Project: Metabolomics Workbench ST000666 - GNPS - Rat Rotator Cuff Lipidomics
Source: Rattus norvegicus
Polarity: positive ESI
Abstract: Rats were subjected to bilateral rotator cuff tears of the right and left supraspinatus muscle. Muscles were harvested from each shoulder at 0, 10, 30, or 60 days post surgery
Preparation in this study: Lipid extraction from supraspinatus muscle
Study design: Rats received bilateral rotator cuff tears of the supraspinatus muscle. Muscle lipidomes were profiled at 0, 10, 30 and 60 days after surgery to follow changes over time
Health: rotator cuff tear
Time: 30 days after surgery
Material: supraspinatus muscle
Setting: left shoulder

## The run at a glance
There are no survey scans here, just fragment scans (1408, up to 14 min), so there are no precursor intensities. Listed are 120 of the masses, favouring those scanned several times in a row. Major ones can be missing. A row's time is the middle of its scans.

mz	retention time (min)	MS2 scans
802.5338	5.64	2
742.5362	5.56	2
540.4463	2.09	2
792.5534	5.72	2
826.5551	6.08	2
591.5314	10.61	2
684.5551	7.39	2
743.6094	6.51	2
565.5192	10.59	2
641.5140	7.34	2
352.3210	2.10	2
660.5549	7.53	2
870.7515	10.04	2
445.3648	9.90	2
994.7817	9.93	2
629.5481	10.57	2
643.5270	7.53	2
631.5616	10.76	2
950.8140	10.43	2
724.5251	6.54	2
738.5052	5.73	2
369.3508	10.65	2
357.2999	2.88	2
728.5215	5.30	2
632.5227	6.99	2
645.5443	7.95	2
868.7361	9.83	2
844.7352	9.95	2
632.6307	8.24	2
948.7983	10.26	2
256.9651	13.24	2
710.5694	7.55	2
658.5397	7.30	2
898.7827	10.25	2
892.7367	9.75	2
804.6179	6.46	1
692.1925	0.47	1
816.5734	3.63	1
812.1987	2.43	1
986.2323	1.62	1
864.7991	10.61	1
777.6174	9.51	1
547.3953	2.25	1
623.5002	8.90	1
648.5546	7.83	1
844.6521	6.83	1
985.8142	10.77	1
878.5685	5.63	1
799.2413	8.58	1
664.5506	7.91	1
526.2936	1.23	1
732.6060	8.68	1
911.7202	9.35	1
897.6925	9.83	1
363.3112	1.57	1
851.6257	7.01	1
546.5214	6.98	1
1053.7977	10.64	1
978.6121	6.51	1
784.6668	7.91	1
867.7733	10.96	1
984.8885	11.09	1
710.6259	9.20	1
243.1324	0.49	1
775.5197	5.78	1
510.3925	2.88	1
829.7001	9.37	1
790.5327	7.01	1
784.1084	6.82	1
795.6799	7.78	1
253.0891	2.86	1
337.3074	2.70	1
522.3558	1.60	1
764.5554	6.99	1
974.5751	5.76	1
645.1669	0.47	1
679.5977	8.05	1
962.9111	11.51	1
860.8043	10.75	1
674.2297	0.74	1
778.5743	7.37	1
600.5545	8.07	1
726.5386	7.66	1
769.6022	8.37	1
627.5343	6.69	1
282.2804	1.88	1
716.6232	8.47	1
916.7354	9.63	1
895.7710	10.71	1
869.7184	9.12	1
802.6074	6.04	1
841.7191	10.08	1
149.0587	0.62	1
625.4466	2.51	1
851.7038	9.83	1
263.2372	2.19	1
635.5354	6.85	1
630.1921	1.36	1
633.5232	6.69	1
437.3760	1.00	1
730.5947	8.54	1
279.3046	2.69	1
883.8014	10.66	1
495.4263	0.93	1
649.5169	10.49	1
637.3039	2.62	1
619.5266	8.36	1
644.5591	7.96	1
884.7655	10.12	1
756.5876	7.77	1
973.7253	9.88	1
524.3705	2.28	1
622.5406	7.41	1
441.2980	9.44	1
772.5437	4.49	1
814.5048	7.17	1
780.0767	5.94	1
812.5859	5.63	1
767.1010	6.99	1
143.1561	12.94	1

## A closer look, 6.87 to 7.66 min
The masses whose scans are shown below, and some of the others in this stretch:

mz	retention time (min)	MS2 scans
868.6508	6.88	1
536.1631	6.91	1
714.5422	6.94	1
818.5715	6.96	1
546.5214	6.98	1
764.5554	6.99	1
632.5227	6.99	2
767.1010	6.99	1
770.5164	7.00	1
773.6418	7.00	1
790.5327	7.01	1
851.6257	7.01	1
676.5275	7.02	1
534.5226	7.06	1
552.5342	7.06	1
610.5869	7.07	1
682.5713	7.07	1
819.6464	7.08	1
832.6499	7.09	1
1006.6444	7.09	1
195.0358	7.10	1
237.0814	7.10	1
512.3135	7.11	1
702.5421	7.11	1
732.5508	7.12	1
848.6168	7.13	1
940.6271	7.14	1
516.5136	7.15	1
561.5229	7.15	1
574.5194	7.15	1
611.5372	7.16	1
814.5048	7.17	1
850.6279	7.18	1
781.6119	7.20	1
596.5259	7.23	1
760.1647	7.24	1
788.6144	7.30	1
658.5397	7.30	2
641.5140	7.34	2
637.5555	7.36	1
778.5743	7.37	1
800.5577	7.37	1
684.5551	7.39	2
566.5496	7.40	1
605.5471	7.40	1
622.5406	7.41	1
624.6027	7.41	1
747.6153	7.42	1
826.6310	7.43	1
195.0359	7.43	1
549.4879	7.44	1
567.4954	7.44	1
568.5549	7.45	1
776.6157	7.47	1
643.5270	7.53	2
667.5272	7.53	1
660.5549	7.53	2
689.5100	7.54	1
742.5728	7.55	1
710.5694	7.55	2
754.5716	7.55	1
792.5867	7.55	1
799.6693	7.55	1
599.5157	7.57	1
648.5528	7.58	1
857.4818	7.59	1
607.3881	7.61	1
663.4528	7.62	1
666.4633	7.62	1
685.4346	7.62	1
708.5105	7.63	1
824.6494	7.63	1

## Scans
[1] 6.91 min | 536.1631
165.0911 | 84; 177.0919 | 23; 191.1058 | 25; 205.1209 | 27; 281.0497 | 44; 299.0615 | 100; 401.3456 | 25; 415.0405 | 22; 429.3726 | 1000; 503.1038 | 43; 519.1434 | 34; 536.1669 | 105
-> Reads as siloxane background ion. A better scan would help confirm this.

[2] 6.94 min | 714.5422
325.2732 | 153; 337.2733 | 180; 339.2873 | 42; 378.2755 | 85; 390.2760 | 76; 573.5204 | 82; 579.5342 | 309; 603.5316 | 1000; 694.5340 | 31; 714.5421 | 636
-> Ion formula probably C40H77NO7P+. A better scan would help confirm this.
Fragment ions: m/z 325.2732 C20H37O3+; m/z 337.2733 C21H37O3+; m/z 378.2755 C19H41NO4P+; m/z 390.2760 C20H41NO4P+; m/z 579.5342 C37H71O4+ (loss of C3H6NO3P); m/z 603.5316 C39H71O4+ (loss of CH6NO3P); m/z 714.5421 C40H77NO7P+ precursor

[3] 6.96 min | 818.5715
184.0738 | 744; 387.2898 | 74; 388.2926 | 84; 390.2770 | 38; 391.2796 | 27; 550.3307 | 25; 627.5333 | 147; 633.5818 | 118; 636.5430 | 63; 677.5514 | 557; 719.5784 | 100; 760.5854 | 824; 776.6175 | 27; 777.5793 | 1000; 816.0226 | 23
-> Ion formula probably C47H81NO8P+.

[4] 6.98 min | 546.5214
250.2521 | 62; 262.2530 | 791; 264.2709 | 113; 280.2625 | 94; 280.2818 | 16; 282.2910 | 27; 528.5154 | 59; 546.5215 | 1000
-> Tentatively the lipid Cer 36:2;O2 (C36H69NO3, [M+H-H2O]+).
Fragment ions: m/z 250.2521 C17H32N+; m/z 262.2530 C18H32N+; m/z 280.2625 C18H34NO+; m/z 528.5154 C36H66NO+ (loss of H2O); m/z 546.5215 C36H68NO2+ precursor

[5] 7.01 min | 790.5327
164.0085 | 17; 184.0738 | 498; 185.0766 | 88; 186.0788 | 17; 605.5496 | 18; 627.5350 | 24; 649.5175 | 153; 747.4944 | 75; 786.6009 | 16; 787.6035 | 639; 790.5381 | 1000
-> Ion formula C45H77NO8P+; adduct and structure open.

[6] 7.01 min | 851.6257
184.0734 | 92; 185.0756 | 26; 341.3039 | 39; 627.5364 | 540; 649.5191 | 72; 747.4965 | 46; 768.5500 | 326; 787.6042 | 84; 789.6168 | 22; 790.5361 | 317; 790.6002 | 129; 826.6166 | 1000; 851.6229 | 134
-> Probably PC 40:6, C48H84NO8P, as [M+NH4]+.
Fragment ions: m/z 184.0734 C5H15NO4P+; m/z 768.5500 C43H79NO8P+ (loss of C5H9N); m/z 790.6002 C46H83N2O6P+•; m/z 826.6166 C46H87N2O8P+•; m/z 851.6229 C48H88N2O8P+ precursor

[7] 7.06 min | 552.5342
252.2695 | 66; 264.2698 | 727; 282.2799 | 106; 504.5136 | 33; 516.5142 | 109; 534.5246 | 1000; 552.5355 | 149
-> Lipid: Cer 18:1;O2/17:0 (C35H69NO3, [M+H]+). Double-bond positions are not determined.
Fragment ions: m/z 252.2695 C17H34N+; m/z 264.2698 C18H34N+; m/z 282.2799 C18H36NO+; m/z 516.5142 C35H66NO+ (loss of 2 H2O); m/z 534.5246 C35H68NO2+ (loss of H2O); m/z 552.5355 C35H70NO3+ precursor

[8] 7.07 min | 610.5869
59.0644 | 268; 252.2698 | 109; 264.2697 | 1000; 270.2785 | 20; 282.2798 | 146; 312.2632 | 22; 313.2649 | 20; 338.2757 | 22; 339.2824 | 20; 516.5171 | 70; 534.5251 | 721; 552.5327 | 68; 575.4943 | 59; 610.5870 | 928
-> Tentative formulas, best first: C37H76N3O3+, score 0.09.

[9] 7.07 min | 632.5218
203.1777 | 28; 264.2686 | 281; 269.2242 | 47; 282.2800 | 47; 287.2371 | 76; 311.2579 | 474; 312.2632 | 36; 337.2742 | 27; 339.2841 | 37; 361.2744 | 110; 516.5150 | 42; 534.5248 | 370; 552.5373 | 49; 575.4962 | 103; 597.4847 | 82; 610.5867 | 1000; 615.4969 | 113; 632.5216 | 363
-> Ion formula probably C39H70NO5+. Class: Glycerolipids. A better scan would help confirm this.
Fragment ions: m/z 264.2686 C18H34N+; m/z 282.2800 C18H36NO+; m/z 287.2371 C20H31O+; m/z 311.2579 C19H35O3+; m/z 361.2744 C23H37O3+; m/z 516.5150 C35H66NO+ (loss of C4H4O4); m/z 534.5248 C35H68NO2+ (loss of C4H2O3); m/z 597.4847 C39H65O4+ (loss of H2O + NH3); m/z 615.4969 C39H67O5+ (loss of NH3); m/z 632.5216 C39H70NO5+ precursor

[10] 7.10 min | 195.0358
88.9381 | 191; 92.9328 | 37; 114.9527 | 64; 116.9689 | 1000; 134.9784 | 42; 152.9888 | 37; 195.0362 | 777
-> Reads as inorganic or metal-containing ion.

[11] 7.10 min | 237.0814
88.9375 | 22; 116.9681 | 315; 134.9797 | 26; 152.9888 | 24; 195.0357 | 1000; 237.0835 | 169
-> Reads as inorganic or metal-containing ion.

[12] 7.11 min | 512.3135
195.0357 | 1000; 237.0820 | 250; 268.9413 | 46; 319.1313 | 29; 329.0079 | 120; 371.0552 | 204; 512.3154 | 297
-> Tentative formulas, best first: C27H47NO6P+, score 0.12.

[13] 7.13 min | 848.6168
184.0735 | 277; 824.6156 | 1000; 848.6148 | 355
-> Ion formula probably C49H87NO8P+. A better scan would help confirm this.

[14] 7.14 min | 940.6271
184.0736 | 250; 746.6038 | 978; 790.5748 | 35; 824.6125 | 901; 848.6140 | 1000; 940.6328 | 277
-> Ion formula probably C51H91NO12P+.
Fragment ions: m/z 184.0736 C5H15NO4P+; m/z 824.6125 C47H87NO8P+ (loss of C4H4O4); m/z 848.6140 C49H87NO8P+ (loss of C2H4O4); m/z 940.6328 C51H91NO12P+ precursor

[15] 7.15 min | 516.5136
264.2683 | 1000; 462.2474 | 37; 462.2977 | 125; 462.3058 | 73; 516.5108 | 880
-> Elutes with scan 7, and together they fit one molecule, C35H69NO3, as [M+H]+ there and [M+H-2H2O]+ here. That would make the ion C35H66NO+.
Fragment ions: m/z 264.2683 C18H34N+; m/z 516.5108 C35H66NO+ precursor

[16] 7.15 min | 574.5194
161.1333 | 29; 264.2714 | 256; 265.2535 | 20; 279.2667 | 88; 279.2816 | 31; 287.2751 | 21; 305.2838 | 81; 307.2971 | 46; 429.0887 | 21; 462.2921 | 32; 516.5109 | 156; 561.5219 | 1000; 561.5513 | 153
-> Ion formula C35H69NNaO3+; adduct and structure open. A better scan would help confirm this.

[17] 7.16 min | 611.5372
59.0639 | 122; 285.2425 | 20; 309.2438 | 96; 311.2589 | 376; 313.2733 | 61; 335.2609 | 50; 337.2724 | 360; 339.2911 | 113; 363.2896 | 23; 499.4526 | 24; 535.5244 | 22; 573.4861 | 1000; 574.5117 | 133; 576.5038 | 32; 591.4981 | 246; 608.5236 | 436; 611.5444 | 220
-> Reads as inorganic or metal-containing ion. A better scan would help confirm this.

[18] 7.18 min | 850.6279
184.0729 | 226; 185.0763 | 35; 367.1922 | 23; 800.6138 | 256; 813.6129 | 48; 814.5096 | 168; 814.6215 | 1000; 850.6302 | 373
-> Ion formula probably C49H89NO8P+. A better scan would help confirm this.

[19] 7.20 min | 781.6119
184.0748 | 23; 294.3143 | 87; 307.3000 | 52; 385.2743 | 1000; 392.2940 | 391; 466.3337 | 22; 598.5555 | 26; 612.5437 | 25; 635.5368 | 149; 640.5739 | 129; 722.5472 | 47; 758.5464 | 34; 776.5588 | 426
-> Probably SM 38:1;O2, C43H87N2O6P, as [M+Na]+. A better scan would help confirm this.
Fragment ions: m/z 294.3143 C20H40N+; m/z 307.3000 C21H39O+; m/z 640.5739 C37H80NNaO3P+ (loss of C6H7NO3); m/z 722.5472 C40H78NNaO6P+ (loss of C3H9N)

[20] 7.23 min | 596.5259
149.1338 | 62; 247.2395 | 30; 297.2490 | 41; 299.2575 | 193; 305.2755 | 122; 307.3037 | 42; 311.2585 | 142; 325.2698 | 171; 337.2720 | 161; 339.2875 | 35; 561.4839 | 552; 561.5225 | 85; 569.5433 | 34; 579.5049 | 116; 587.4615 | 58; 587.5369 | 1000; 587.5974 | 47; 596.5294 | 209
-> Ion formula probably C36H70NO5+. A better scan would help confirm this.

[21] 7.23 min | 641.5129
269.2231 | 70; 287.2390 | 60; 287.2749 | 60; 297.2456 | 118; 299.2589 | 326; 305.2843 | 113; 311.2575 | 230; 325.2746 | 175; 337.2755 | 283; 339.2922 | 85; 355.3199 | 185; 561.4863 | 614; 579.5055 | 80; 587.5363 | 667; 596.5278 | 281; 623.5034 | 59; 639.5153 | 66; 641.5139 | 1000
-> Ion formula probably C41H69O5+.
Fragment ions: m/z 287.2390 C20H31O+; m/z 287.2749 C21H35+; m/z 299.2589 C18H35O3+; m/z 305.2843 C21H37O+; m/z 311.2575 C19H35O3+; m/z 325.2746 C20H37O3+; m/z 337.2755 C21H37O3+; m/z 355.3199 C22H43O3+; m/z 561.4863 C36H65O4+ (loss of C5H4O); m/z 623.5034 C41H67O4+ (loss of H2O); m/z 641.5139 C41H69O5+ precursor

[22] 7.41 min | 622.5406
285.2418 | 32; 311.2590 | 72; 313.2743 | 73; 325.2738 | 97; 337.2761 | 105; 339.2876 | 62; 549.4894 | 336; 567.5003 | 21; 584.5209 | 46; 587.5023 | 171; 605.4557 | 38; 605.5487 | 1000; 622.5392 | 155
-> Ion formula C38H72NO5+; adduct and structure open. Some main peaks are unassigned, so the spectrum may be mixed.

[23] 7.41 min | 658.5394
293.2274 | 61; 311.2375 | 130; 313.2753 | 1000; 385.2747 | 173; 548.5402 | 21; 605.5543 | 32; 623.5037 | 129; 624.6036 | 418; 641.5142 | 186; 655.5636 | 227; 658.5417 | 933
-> The fragments point to diacylglycerol: DG 16:0_22:6, C41H68O5, [M+NH4]+.
Fragment ions: m/z 293.2274 C22H29+; m/z 311.2375 C22H31O+; m/z 313.2753 C19H37O3+; m/z 385.2747 C25H37O3+; m/z 623.5037 C41H67O4+ (loss of H2O + NH3); m/z 641.5142 C41H69O5+ (loss of NH3); m/z 658.5417 C41H72NO5+ precursor

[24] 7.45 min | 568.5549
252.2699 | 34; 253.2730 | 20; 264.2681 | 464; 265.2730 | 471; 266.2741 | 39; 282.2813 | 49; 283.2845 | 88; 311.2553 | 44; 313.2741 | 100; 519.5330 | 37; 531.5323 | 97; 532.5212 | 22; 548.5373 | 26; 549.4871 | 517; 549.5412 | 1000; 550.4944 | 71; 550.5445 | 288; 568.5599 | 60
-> Ion formula probably C36H72NO3+. What was isolated is the M+2 isotope of that ion.

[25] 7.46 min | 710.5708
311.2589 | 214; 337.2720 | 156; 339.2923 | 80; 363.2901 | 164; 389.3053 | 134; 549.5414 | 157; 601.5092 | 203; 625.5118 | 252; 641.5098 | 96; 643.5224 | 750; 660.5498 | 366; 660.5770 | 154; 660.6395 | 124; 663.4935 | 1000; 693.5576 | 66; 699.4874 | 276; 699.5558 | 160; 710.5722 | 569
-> Ion formula C45H76NO5+; adduct and structure open. A better scan would help confirm this.

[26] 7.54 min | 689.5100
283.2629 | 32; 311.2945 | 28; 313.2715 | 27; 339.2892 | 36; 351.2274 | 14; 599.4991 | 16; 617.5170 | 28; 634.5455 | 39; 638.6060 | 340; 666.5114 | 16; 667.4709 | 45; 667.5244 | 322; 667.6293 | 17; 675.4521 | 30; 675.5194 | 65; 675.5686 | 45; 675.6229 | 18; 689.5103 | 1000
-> Ion formula probably C43H70NaO5+. This ion alone may not settle the call.

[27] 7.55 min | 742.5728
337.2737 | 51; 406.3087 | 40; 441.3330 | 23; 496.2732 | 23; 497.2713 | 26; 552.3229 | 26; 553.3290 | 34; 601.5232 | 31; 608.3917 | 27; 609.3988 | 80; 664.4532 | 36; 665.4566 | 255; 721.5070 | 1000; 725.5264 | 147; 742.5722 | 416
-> Ion formula probably C42H81NO7P+. Some main peaks are unassigned, so the spectrum may be mixed.

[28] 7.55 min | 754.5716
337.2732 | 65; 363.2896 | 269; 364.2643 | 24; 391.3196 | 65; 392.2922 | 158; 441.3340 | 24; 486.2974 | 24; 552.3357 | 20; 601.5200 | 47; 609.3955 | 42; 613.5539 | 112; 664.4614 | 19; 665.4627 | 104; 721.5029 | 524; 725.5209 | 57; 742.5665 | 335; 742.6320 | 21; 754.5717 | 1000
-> Ion formula C43H81NO7P+; adduct and structure open.

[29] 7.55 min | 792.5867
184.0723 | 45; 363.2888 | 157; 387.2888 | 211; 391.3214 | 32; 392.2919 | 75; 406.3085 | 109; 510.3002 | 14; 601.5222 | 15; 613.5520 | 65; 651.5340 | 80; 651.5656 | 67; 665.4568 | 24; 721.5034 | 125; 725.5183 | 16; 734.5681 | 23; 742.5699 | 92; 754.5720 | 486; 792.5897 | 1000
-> Ion formula probably C46H83NO7P+.
Fragment ions: m/z 184.0723 C5H15NO4P+; m/z 363.2888 C23H39O3+; m/z 387.2888 C25H39O3+; m/z 391.3214 C25H43O3+; m/z 392.2919 C20H43NO4P+; m/z 665.4568 C38H66O7P+ (loss of C8H17N); m/z 721.5034 C41H72NO7P+•; m/z 754.5720 C43H81NO7P+ (loss of C3H2); m/z 792.5897 C46H83NO7P+ precursor

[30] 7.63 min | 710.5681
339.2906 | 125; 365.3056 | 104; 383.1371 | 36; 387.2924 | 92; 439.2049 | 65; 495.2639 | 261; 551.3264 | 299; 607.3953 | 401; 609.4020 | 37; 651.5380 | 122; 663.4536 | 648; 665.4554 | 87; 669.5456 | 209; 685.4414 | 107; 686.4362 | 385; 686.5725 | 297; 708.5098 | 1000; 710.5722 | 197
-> Ion formula probably C45H76NO5+. Some main peaks are unassigned, so the spectrum may be mixed.

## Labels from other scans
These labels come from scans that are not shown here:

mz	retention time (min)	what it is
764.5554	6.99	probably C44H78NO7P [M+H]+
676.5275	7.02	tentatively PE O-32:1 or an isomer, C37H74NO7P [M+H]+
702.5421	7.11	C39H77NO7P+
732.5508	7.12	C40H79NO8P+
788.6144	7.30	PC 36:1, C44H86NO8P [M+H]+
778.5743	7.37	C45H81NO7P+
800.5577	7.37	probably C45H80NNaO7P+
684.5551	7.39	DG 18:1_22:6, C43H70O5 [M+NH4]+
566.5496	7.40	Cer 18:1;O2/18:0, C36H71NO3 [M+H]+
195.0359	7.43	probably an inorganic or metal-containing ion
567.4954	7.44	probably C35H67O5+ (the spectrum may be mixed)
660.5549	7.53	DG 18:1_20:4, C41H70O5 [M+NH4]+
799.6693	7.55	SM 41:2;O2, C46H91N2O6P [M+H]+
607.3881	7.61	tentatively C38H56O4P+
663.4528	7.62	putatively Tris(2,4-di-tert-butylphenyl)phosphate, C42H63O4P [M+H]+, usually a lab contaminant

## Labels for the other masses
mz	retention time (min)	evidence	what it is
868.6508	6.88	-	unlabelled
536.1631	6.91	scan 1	probably a siloxane background ion
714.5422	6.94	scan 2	tentatively C40H77NO7P+
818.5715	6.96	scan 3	tentatively C47H81NO8P+
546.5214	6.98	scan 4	tentatively Cer 36:2;O2, C36H69NO3 [M+H-H2O]+
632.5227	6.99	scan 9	tentatively C39H70NO5+
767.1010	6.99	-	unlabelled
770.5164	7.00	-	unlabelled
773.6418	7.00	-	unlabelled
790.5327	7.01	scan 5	probably C45H77NO8P+
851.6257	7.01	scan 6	likely PC 40:6, C48H84NO8P [M+NH4]+
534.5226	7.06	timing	probably [M+H-H2O]+ of the molecule that gives 552.5342 (Cer 18:1;O2/17:0)
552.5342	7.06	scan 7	Cer 18:1;O2/17:0, C35H69NO3 [M+H]+
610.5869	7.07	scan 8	unlabelled
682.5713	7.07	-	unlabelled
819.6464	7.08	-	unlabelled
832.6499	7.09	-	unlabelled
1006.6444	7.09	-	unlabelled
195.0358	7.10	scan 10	probably an inorganic or metal-containing ion
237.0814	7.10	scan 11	probably an inorganic or metal-containing ion
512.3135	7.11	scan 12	unlabelled
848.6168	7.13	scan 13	tentatively C49H87NO8P+
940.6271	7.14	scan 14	tentatively C51H91NO12P+
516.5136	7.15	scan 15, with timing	probably [M+H-2H2O]+ of the molecule that gives 552.5342 (Cer 18:1;O2/17:0)
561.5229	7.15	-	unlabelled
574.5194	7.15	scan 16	probably C35H69NNaO3+
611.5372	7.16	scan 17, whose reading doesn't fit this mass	unlabelled
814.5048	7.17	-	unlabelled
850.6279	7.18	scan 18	tentatively C49H89NO8P+
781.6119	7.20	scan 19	likely SM 38:1;O2, C43H87N2O6P [M+Na]+
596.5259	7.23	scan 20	tentatively C36H70NO5+
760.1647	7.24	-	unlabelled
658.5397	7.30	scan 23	DG 16:0_22:6, C41H68O5 [M+NH4]+
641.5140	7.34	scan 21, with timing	probably [M+H]+ of the molecule that gives 658.5397 (DG 16:0_22:6)
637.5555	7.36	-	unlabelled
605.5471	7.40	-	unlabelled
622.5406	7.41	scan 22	probably C38H72NO5+ (the spectrum may be mixed)
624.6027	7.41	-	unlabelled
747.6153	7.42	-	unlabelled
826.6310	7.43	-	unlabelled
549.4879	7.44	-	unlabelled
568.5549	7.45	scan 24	perhaps an isotope peak of C36H72NO3+
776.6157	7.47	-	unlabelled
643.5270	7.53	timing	probably [M+H]+ of the molecule that gives 660.5549 (DG 18:1_20:4)
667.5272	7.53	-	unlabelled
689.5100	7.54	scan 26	tentatively C43H70NaO5+
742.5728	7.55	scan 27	tentatively C42H81NO7P+ (the spectrum may be mixed)
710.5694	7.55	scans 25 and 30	probably C45H76NO5+
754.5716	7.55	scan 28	probably C43H81NO7P+
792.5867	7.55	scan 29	tentatively C46H83NO7P+
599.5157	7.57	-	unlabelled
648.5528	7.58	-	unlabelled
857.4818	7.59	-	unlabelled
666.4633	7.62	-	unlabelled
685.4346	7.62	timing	probably [M+Na]+ of the molecule that gives 663.4528 (putatively Tris(2,4-di-tert-butylphenyl)phosphate), usually a lab contaminant
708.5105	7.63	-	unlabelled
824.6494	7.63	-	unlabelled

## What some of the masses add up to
- At 7.06 min, 3 masses probably come from one molecule, Cer 18:1;O2/17:0 (C35H69NO3): 552.5342 [M+H]+, 534.5226 [M+H-H2O]+ and 516.5136 [M+H-2H2O]+.
- At 7.30 min, 2 masses probably come from one molecule, DG 16:0_22:6 (C41H68O5): 658.5397 [M+NH4]+ and 641.5140 [M+H]+.
- At 7.53 min, 2 masses probably come from one molecule, DG 18:1_20:4 (C41H70O5): 660.5549 [M+NH4]+ and 643.5270 [M+H]+.
- At 7.62 min, 2 masses probably come from one molecule, putatively Tris(2,4-di-tert-butylphenyl)phosphate (C42H63O4P), usually a lab contaminant: 663.4528 [M+H]+ and 685.4346 [M+Na]+.